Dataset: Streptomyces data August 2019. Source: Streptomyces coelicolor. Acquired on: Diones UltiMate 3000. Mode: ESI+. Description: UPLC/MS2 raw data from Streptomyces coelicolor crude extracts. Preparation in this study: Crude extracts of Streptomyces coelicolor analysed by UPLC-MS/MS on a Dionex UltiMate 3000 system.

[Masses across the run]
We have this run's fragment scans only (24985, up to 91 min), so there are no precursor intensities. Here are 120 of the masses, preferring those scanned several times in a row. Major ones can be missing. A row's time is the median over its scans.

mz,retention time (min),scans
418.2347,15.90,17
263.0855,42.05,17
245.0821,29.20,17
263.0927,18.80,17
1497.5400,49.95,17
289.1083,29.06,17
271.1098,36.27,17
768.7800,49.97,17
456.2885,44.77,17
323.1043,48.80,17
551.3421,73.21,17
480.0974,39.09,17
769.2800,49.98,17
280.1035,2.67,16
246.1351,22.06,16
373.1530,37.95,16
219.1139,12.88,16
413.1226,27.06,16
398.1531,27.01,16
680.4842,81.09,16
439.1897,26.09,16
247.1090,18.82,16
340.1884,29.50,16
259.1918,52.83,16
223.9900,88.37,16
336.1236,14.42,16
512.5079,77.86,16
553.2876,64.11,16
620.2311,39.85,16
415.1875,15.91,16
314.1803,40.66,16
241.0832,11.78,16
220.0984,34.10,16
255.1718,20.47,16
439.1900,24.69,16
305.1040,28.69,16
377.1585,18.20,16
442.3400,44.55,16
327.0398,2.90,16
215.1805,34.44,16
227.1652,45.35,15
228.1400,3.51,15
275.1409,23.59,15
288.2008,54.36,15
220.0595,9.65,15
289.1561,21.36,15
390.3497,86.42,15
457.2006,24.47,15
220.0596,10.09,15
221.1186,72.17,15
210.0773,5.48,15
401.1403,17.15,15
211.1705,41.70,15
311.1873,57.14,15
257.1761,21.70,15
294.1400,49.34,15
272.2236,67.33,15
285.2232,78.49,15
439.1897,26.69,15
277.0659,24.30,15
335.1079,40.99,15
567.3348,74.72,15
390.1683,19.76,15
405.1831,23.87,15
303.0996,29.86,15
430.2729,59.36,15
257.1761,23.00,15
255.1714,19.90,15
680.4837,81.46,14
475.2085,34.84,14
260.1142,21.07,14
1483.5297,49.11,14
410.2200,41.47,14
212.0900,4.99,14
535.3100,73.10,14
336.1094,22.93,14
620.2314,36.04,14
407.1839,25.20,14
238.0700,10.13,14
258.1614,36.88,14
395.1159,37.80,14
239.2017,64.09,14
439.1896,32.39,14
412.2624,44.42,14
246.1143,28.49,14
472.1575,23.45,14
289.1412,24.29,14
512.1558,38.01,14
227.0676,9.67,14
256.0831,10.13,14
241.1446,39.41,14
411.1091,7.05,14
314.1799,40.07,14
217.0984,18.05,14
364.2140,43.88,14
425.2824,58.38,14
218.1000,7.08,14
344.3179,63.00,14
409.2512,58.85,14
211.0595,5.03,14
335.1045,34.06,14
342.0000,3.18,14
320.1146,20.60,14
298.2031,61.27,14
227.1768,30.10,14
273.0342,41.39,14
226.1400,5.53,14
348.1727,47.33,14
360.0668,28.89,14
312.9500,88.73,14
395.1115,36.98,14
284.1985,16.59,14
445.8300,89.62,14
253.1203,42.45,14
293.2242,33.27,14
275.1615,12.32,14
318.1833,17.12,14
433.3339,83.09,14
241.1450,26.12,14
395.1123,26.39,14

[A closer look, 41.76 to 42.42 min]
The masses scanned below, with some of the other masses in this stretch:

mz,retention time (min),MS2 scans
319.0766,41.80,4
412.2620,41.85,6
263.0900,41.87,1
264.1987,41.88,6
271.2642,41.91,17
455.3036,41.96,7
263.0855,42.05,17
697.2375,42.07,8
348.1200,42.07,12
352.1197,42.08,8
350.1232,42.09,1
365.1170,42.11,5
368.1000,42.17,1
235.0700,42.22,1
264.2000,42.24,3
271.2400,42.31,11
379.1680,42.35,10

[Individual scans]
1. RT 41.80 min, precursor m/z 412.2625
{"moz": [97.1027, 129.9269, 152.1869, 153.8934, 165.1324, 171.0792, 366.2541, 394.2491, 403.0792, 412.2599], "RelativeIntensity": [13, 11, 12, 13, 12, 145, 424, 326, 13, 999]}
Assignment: Ion C24H34N3O3+; neutral C24H33N3O3, RDBE 10; structure open.
Annotated peaks:
  412.2599: precursor
  394.2491: C24H32N3O2+ loss of H2O
  366.2541: C23H32N3O+ loss of CH2O2
  171.0792: C10H9N3+•

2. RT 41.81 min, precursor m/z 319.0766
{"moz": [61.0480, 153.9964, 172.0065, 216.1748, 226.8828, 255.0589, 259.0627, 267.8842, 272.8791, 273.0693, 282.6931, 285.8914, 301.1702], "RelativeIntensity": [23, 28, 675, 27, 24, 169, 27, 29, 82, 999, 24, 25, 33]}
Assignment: Likely formula C15H14N2O4S ([M+H]+, ion C15H15N2O4S+). Likely class: Carboxylic acids and derivatives.
Annotated peaks:
  273.0693: C14H13N2O2S+ loss of CH2O2
  255.0589: C14H11N2OS+ loss of CH2O2 + H2O
  172.0065: C6H6NO3S+
Structure candidates for C15H14N2O4S [M+H]+, most likely first:
  CC(=O)c1nc(C(=O)NC(Cc2ccccc2)C(=O)O)cs1 (in silico), p=15%
  not listed, p=85%

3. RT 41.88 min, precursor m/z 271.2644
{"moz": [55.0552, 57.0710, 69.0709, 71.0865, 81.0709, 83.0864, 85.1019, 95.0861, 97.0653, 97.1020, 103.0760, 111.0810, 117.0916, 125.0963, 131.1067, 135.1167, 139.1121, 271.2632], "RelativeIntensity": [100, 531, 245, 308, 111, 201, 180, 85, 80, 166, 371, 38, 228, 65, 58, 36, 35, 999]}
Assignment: Likely formula C17H34O2 ([M+H]+, ion C17H35O2+). Likely class: Fatty Acyls.
Annotated peaks:
  271.2632: precursor
  139.1121: C9H15O+
  135.1167: C10H15+
  131.1067: C7H15O2+
  125.0963: C8H13O+
  117.0916: C6H13O2+
  111.0810: C7H11O+
  103.0760: C5H11O2+
  97.1020: C7H13+
  97.0653: C6H9O+
  95.0861: C7H11+
  85.1019: C6H13+
  83.0864: C6H11+
  81.0709: C6H9+
  71.0865: C5H11+
  69.0709: C5H9+
  57.0710: C4H9+
  55.0552: C4H7+
Structure candidates for C17H34O2 [M+H]+, most likely first:
  Methyl hexadecanoate, CCCCCCCCCCCCCCCC(=O)OC, p=38%
  not listed, p=62%

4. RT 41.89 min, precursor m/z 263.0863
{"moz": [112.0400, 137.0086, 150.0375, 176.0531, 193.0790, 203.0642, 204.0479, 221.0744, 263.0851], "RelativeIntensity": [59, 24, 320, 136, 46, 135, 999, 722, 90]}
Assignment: Best ion formula, uncertain: C13H15N2O2S+.
Annotated peaks:
  263.0851: precursor
  221.0744: C11H13N2OS+ loss of C2H2O
  204.0479: C11H10NOS+ loss of C2H5NO
  203.0642: C11H11N2S+ loss of C2H4O2
  193.0790: C10H13N2S+ loss of C3H2O2
  176.0531: C10H10NS+ loss of C3H5NO2
  150.0375: C8H8NS+
  112.0400: C5H6NO2+

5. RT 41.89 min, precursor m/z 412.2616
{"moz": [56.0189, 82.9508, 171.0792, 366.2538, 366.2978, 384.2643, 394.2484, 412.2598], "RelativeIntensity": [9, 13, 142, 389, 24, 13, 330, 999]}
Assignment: C24H34N3O3+ fits the precursor's mass; [M+H]+ of C24H33N3O3. Structure not assigned.
Annotated peaks:
  412.2598: precursor
  394.2484: C24H32N3O2+ loss of H2O
  366.2538: C23H32N3O+ loss of CH2O2
  171.0792: C10H9N3+•

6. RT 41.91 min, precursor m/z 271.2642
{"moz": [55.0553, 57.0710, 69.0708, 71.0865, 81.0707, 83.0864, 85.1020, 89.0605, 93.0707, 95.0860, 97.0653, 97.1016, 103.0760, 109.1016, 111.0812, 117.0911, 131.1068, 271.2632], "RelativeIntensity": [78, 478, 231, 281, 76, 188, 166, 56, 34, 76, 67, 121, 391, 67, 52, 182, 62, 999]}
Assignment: Likely formula C17H34O2 ([M+H]+, ion C17H35O2+). Likely class: Fatty Acyls.
Annotated peaks:
  271.2632: precursor
  131.1068: C7H15O2+
  117.0911: C6H13O2+
  111.0812: C7H11O+
  109.1016: C8H13+
  103.0760: C5H11O2+
  97.1016: C7H13+
  97.0653: C6H9O+
  95.0860: C7H11+
  93.0707: C7H9+
  85.1020: C6H13+
  83.0864: C6H11+
  81.0707: C6H9+
  71.0865: C5H11+
  69.0708: C5H9+
  57.0710: C4H9+
  55.0553: C4H7+
Structure candidates for C17H34O2 [M+H]+, most likely first:
  Methyl hexadecanoate, CCCCCCCCCCCCCCCC(=O)OC, p=38%
  not listed, p=62%

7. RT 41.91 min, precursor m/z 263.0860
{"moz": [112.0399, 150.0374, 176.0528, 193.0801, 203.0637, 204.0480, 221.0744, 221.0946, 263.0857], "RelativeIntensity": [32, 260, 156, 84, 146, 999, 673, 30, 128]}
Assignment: Best ion formula, uncertain: C13H15N2O2S+.
Annotated peaks:
  263.0857: precursor
  221.0744: C11H13N2OS+ loss of C2H2O
  204.0480: C11H10NOS+ loss of C2H5NO
  203.0637: C11H11N2S+ loss of C2H4O2
  193.0801: C10H13N2S+ loss of C3H2O2
  176.0528: C10H10NS+ loss of C3H5NO2
  150.0374: C8H8NS+

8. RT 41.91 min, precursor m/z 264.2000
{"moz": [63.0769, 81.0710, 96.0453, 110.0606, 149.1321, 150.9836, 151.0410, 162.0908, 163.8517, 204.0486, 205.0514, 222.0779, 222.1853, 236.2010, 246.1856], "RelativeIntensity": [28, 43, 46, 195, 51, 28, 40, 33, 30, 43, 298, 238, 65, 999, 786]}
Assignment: Likely formula C16H25NO2 ([M+H]+, ion C16H26NO2+).
Annotated peaks:
  246.1856: C16H24NO+ loss of H2O
  236.2010: C15H26NO+ loss of CO
  222.1853: C14H24NO+ loss of C2H2O
  149.1321: C11H17+
  110.0606: C6H8NO+
  96.0453: C5H6NO+
  81.0710: C6H9+

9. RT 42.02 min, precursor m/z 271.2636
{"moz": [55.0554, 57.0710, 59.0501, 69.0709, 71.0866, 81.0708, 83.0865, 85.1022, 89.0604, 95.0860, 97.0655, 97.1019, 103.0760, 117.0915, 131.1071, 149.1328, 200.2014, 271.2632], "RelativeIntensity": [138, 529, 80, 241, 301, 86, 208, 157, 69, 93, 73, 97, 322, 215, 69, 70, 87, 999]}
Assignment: Likely formula C17H34O2 ([M+H]+, ion C17H35O2+). Likely class: Fatty Acyls.
Annotated peaks:
  271.2632: precursor
  149.1328: C11H17+
  131.1071: C7H15O2+
  117.0915: C6H13O2+
  103.0760: C5H11O2+
  97.1019: C7H13+
  97.0655: C6H9O+
  95.0860: C7H11+
  85.1022: C6H13+
  83.0865: C6H11+
  81.0708: C6H9+
  71.0866: C5H11+
  69.0709: C5H9+
  59.0501: C3H7O+
  57.0710: C4H9+
  55.0554: C4H7+
Structure candidates for C17H34O2 [M+H]+, most likely first:
  Methyl hexadecanoate, CCCCCCCCCCCCCCCC(=O)OC, p=38%
  not listed, p=62%

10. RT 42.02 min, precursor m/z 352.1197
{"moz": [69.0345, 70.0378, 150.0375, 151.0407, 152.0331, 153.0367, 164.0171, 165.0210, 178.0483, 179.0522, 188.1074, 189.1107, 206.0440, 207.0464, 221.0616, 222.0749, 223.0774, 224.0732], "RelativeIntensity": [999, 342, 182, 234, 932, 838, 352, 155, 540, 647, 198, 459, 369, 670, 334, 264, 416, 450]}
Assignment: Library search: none. No confident formula. Small ions: 69.0345 C4H5O+.

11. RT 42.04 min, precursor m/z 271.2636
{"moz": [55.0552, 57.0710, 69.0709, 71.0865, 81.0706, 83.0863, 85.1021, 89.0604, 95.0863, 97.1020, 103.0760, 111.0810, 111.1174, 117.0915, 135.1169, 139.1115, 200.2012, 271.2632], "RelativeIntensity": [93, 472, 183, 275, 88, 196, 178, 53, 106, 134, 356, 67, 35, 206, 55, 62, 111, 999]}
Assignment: Likely formula C17H34O2 ([M+H]+, ion C17H35O2+). Likely class: Fatty Acyls.
Annotated peaks:
  271.2632: precursor
  139.1115: C9H15O+
  135.1169: C10H15+
  117.0915: C6H13O2+
  111.1174: C8H15+
  111.0810: C7H11O+
  103.0760: C5H11O2+
  97.1020: C7H13+
  95.0863: C7H11+
  85.1021: C6H13+
  83.0863: C6H11+
  81.0706: C6H9+
  71.0865: C5H11+
  69.0709: C5H9+
  57.0710: C4H9+
  55.0552: C4H7+
Structure candidates for C17H34O2 [M+H]+, most likely first:
  Methyl hexadecanoate, CCCCCCCCCCCCCCCC(=O)OC, p=38%
  not listed, p=62%

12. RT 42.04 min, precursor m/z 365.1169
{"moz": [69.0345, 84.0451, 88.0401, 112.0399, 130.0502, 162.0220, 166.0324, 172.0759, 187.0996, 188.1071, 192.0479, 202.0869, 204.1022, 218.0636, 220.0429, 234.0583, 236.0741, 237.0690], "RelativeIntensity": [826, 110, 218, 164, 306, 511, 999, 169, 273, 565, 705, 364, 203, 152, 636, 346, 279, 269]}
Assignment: Best ion formula, uncertain: C17H21N2O5S+. Likely class: Carboxylic acids and derivatives.
Annotated peaks:
  237.0690: C11H13N2O2S+
  236.0741: C12H14NO2S+
  234.0583: C12H12NO2S+
  220.0429: C11H10NO2S+
  218.0636: C12H12NOS+
  204.1022: C12H14NO2+
  202.0869: C12H12NO2+
  192.0479: C10H10NOS+
  188.1071: C12H14NO+
  187.0996: C12H13NO+•
  172.0759: C11H10NO+
  166.0324: C8H8NOS+
  162.0220: C5H8NO3S+
  130.0502: C5H8NO3+
  112.0399: C5H6NO2+
  88.0401: C3H6NO2+
  84.0451: C4H6NO+
  69.0345: C4H5O+

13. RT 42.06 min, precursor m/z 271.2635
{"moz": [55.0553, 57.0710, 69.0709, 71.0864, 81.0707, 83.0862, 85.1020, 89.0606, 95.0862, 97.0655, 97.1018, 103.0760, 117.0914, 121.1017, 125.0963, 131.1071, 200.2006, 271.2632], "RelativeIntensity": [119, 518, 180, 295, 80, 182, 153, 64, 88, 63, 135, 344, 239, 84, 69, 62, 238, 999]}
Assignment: Likely formula C17H34O2 ([M+H]+, ion C17H35O2+). Likely class: Fatty Acyls.
Annotated peaks:
  271.2632: precursor
  131.1071: C7H15O2+
  125.0963: C8H13O+
  121.1017: C9H13+
  117.0914: C6H13O2+
  103.0760: C5H11O2+
  97.1018: C7H13+
  97.0655: C6H9O+
  95.0862: C7H11+
  85.1020: C6H13+
  83.0862: C6H11+
  81.0707: C6H9+
  71.0864: C5H11+
  69.0709: C5H9+
  57.0710: C4H9+
  55.0553: C4H7+
Structure candidates for C17H34O2 [M+H]+, most likely first:
  Methyl hexadecanoate, CCCCCCCCCCCCCCCC(=O)OC, p=38%
  not listed, p=62%

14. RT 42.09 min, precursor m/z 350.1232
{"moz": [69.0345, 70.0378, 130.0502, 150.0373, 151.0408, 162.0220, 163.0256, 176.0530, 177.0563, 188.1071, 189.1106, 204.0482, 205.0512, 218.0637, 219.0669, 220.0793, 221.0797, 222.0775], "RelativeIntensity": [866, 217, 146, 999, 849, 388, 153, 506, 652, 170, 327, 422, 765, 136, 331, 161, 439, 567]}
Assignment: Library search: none. No confident formula. Precursor loses C5H7NO3 to 221.0797. Small ions: 130.0502 C5H8NO3+, 69.0345 C4H5O+.

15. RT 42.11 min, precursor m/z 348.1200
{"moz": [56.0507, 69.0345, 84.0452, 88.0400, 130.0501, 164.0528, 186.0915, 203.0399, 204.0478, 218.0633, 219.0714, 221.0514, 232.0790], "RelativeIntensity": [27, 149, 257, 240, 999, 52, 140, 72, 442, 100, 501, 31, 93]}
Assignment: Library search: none. No confident formula. Small ions: 130.0501 C5H8NO3+, 88.0400 C3H6NO2+, 84.0452 C4H6NO+, 69.0345 C4H5O+. Often a marker: 84.0452 (glutamate or glutamine fragment); isomers are possible.

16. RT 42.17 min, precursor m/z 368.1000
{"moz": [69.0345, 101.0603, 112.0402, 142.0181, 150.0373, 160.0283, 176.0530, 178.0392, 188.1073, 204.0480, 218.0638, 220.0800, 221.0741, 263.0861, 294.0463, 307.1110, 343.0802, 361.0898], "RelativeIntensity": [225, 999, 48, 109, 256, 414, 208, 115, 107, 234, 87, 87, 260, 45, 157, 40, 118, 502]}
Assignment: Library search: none. No confident formula. Small ions: 101.0603 C5H9O2+, 69.0345 C4H5O+.

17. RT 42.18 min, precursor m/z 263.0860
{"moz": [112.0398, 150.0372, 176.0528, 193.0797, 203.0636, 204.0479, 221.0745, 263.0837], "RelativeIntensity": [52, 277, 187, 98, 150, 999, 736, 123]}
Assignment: Best ion formula, uncertain: C13H15N2O2S+.
Annotated peaks:
  263.0837: precursor
  221.0745: C11H13N2OS+ loss of C2H2O
  204.0479: C11H10NOS+ loss of C2H5NO
  203.0636: C11H11N2S+ loss of C2H4O2
  193.0797: C10H13N2S+ loss of C3H2O2
  176.0528: C10H10NS+ loss of C3H5NO2
  150.0372: C8H8NS+
  112.0398: C5H6NO2+

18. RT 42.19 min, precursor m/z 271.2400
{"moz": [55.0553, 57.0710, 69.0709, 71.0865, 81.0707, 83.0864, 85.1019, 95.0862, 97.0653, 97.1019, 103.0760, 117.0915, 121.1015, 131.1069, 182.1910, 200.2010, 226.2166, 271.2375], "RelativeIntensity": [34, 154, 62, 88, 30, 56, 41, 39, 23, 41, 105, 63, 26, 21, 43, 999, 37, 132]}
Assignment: Ion C15H31N2O2+; neutral C15H30N2O2, RDBE 2; structure open.
Annotated peaks:
  271.2375: precursor
  200.2010: C12H26NO+ loss of C3H5NO
  182.1910: C12H24N+ loss of C3H7NO2
  117.0915: C6H13O2+
  103.0760: C5H11O2+
  97.1019: C7H13+
  85.1019: C6H13+
  83.0864: C6H11+
  71.0865: C5H11+
  69.0709: C5H9+
  57.0710: C4H9+

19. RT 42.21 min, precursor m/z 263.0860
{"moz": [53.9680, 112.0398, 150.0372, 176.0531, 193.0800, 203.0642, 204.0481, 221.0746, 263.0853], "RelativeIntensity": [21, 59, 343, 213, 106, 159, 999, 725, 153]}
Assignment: Best ion formula, uncertain: C13H15N2O2S+.
Annotated peaks:
  263.0853: precursor
  221.0746: C11H13N2OS+ loss of C2H2O
  204.0481: C11H10NOS+ loss of C2H5NO
  203.0642: C11H11N2S+ loss of C2H4O2
  193.0800: C10H13N2S+ loss of C3H2O2
  176.0531: C10H10NS+ loss of C3H5NO2
  150.0372: C8H8NS+
  112.0398: C5H6NO2+

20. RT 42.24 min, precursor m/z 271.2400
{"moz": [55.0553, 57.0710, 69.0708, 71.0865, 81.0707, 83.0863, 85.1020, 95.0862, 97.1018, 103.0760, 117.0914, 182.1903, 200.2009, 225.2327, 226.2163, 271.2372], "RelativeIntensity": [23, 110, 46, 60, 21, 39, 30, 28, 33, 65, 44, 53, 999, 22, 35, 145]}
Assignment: Ion C15H31N2O2+; neutral C15H30N2O2, RDBE 2; structure open.
Annotated peaks:
  271.2372: precursor
  200.2009: C12H26NO+ loss of C3H5NO
  182.1903: C12H24N+ loss of C3H7NO2
  117.0914: C6H13O2+
  103.0760: C5H11O2+
  71.0865: C5H11+
  69.0708: C5H9+
  57.0710: C4H9+

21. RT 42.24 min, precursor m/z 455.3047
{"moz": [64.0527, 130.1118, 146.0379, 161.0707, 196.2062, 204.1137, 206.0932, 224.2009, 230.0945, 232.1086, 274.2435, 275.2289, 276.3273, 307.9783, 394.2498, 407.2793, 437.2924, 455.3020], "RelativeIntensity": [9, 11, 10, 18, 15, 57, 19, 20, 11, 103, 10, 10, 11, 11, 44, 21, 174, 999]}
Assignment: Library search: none. Tentative formulas, best first: C26H39N4O3+, score 0.57. The first would be C26H38N4O3 as [M+H]+. Under C26H39N4O3+: peaks explained: 437.2924 C26H37N4O2+, 407.2793 C25H35N4O+, 394.2498 C24H32N3O2+, 232.1086 C12H14N3O2+, 224.2009 C14H26NO+, 206.0932 C10H12N3O2+, 204.1137 C11H14N3O+, 196.2062 C13H26N+, 161.0707 C9H9N2O+. Precursor loses H2O to 437.2924.

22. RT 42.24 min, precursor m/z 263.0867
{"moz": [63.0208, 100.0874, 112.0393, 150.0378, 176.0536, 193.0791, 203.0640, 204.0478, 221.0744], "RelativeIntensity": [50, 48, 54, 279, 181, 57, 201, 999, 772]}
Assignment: Best ion formula, uncertain: C13H15N2O2S+.
Annotated peaks:
  221.0744: C11H13N2OS+ loss of C2H2O
  204.0478: C11H10NOS+ loss of C2H5NO
  203.0640: C11H11N2S+ loss of C2H4O2
  193.0791: C10H13N2S+ loss of C3H2O2
  176.0536: C10H10NS+ loss of C3H5NO2
  150.0378: C8H8NS+
  112.0393: C5H6NO2+

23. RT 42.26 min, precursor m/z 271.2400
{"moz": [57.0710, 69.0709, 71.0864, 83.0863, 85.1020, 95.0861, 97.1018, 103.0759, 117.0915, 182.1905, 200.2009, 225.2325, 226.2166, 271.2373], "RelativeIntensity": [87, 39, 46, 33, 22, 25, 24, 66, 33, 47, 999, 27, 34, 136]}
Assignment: Ion C15H31N2O2+; neutral C15H30N2O2, RDBE 2; structure open.
Annotated peaks:
  271.2373: precursor
  200.2009: C12H26NO+ loss of C3H5NO
  182.1905: C12H24N+ loss of C3H7NO2
  103.0759: C5H11O2+
  71.0864: C5H11+
  57.0710: C4H9+

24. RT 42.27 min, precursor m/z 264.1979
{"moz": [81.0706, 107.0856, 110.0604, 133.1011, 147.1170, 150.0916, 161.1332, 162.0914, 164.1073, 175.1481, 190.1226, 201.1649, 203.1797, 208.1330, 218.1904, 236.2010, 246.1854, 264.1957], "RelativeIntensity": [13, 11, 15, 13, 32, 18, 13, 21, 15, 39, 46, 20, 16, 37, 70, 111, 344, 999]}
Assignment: Likely formula C16H25NO2 ([M+H]+, ion C16H26NO2+).
Annotated peaks:
  264.1957: precursor
  246.1854: C16H24NO+ loss of H2O
  236.2010: C15H26NO+ loss of CO
  218.1904: C15H24N+ loss of CH2O2
  208.1330: C12H18NO2+ loss of C4H8
  203.1797: C15H23+ loss of CH3NO2
  201.1649: C15H21+ loss of CH5NO2
  190.1226: C12H16NO+ loss of C4H10O
  175.1481: C13H19+ loss of C3H7NO2
  164.1073: C10H14NO+
  162.0914: C10H12NO+
  150.0916: C9H12NO+
  147.1170: C11H15+
  110.0604: C6H8NO+

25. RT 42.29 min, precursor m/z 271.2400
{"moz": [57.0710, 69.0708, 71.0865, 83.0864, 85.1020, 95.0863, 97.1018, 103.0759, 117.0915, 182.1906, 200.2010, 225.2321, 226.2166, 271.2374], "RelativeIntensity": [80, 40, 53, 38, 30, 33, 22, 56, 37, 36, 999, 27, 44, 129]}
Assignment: Ion C15H31N2O2+; neutral C15H30N2O2, RDBE 2; structure open.
Annotated peaks:
  271.2374: precursor
  226.2166: C14H28NO+ loss of CH3NO
  200.2010: C12H26NO+ loss of C3H5NO
  103.0759: C5H11O2+
  71.0865: C5H11+
  57.0710: C4H9+

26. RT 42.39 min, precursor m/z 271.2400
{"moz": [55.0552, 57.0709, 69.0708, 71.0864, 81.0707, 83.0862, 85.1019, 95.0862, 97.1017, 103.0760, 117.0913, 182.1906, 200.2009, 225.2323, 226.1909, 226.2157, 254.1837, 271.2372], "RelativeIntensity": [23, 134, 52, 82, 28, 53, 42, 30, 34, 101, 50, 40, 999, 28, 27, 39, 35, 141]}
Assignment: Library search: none. Tentative formulas, best first: C15H31N2O2+, score 0.81. The first would be C15H30N2O2 as [M+H]+. Under C15H31N2O2+: fragments: 200.2009 C12H26NO+, 117.0913 C6H13O2+, 103.0760 C5H11O2+, 85.1019 C6H13+, 83.0862 C6H11+, 71.0864 C5H11+, 69.0708 C5H9+, 57.0709 C4H9+.

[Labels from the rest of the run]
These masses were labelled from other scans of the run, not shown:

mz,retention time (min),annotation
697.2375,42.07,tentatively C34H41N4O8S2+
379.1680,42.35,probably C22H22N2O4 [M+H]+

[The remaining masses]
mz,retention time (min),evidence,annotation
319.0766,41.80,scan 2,probably C15H14N2O4S [M+H]+
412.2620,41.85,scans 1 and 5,probably C24H33N3O3 [M+H]+
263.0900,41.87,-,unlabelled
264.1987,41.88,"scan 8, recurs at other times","probably C16H25NO2 [M+H]+ (perhaps background, or a peak's tail)"
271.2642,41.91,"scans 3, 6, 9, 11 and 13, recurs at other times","probably C17H34O2 [M+H]+ (perhaps background, or a peak's tail)"
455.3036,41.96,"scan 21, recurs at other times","unlabelled (perhaps background, or a peak's tail)"
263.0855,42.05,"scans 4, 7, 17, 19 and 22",tentatively C13H15N2O2S+
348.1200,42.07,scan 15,unlabelled
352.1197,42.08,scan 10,unlabelled
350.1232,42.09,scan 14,unlabelled
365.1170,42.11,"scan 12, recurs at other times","tentatively C17H21N2O5S+ (perhaps background, or a peak's tail)"
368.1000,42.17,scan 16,unlabelled
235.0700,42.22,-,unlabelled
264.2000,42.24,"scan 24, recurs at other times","probably C16H25NO2 [M+H]+ (perhaps background, or a peak's tail)"
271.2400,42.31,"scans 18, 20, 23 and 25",C15H31N2O2+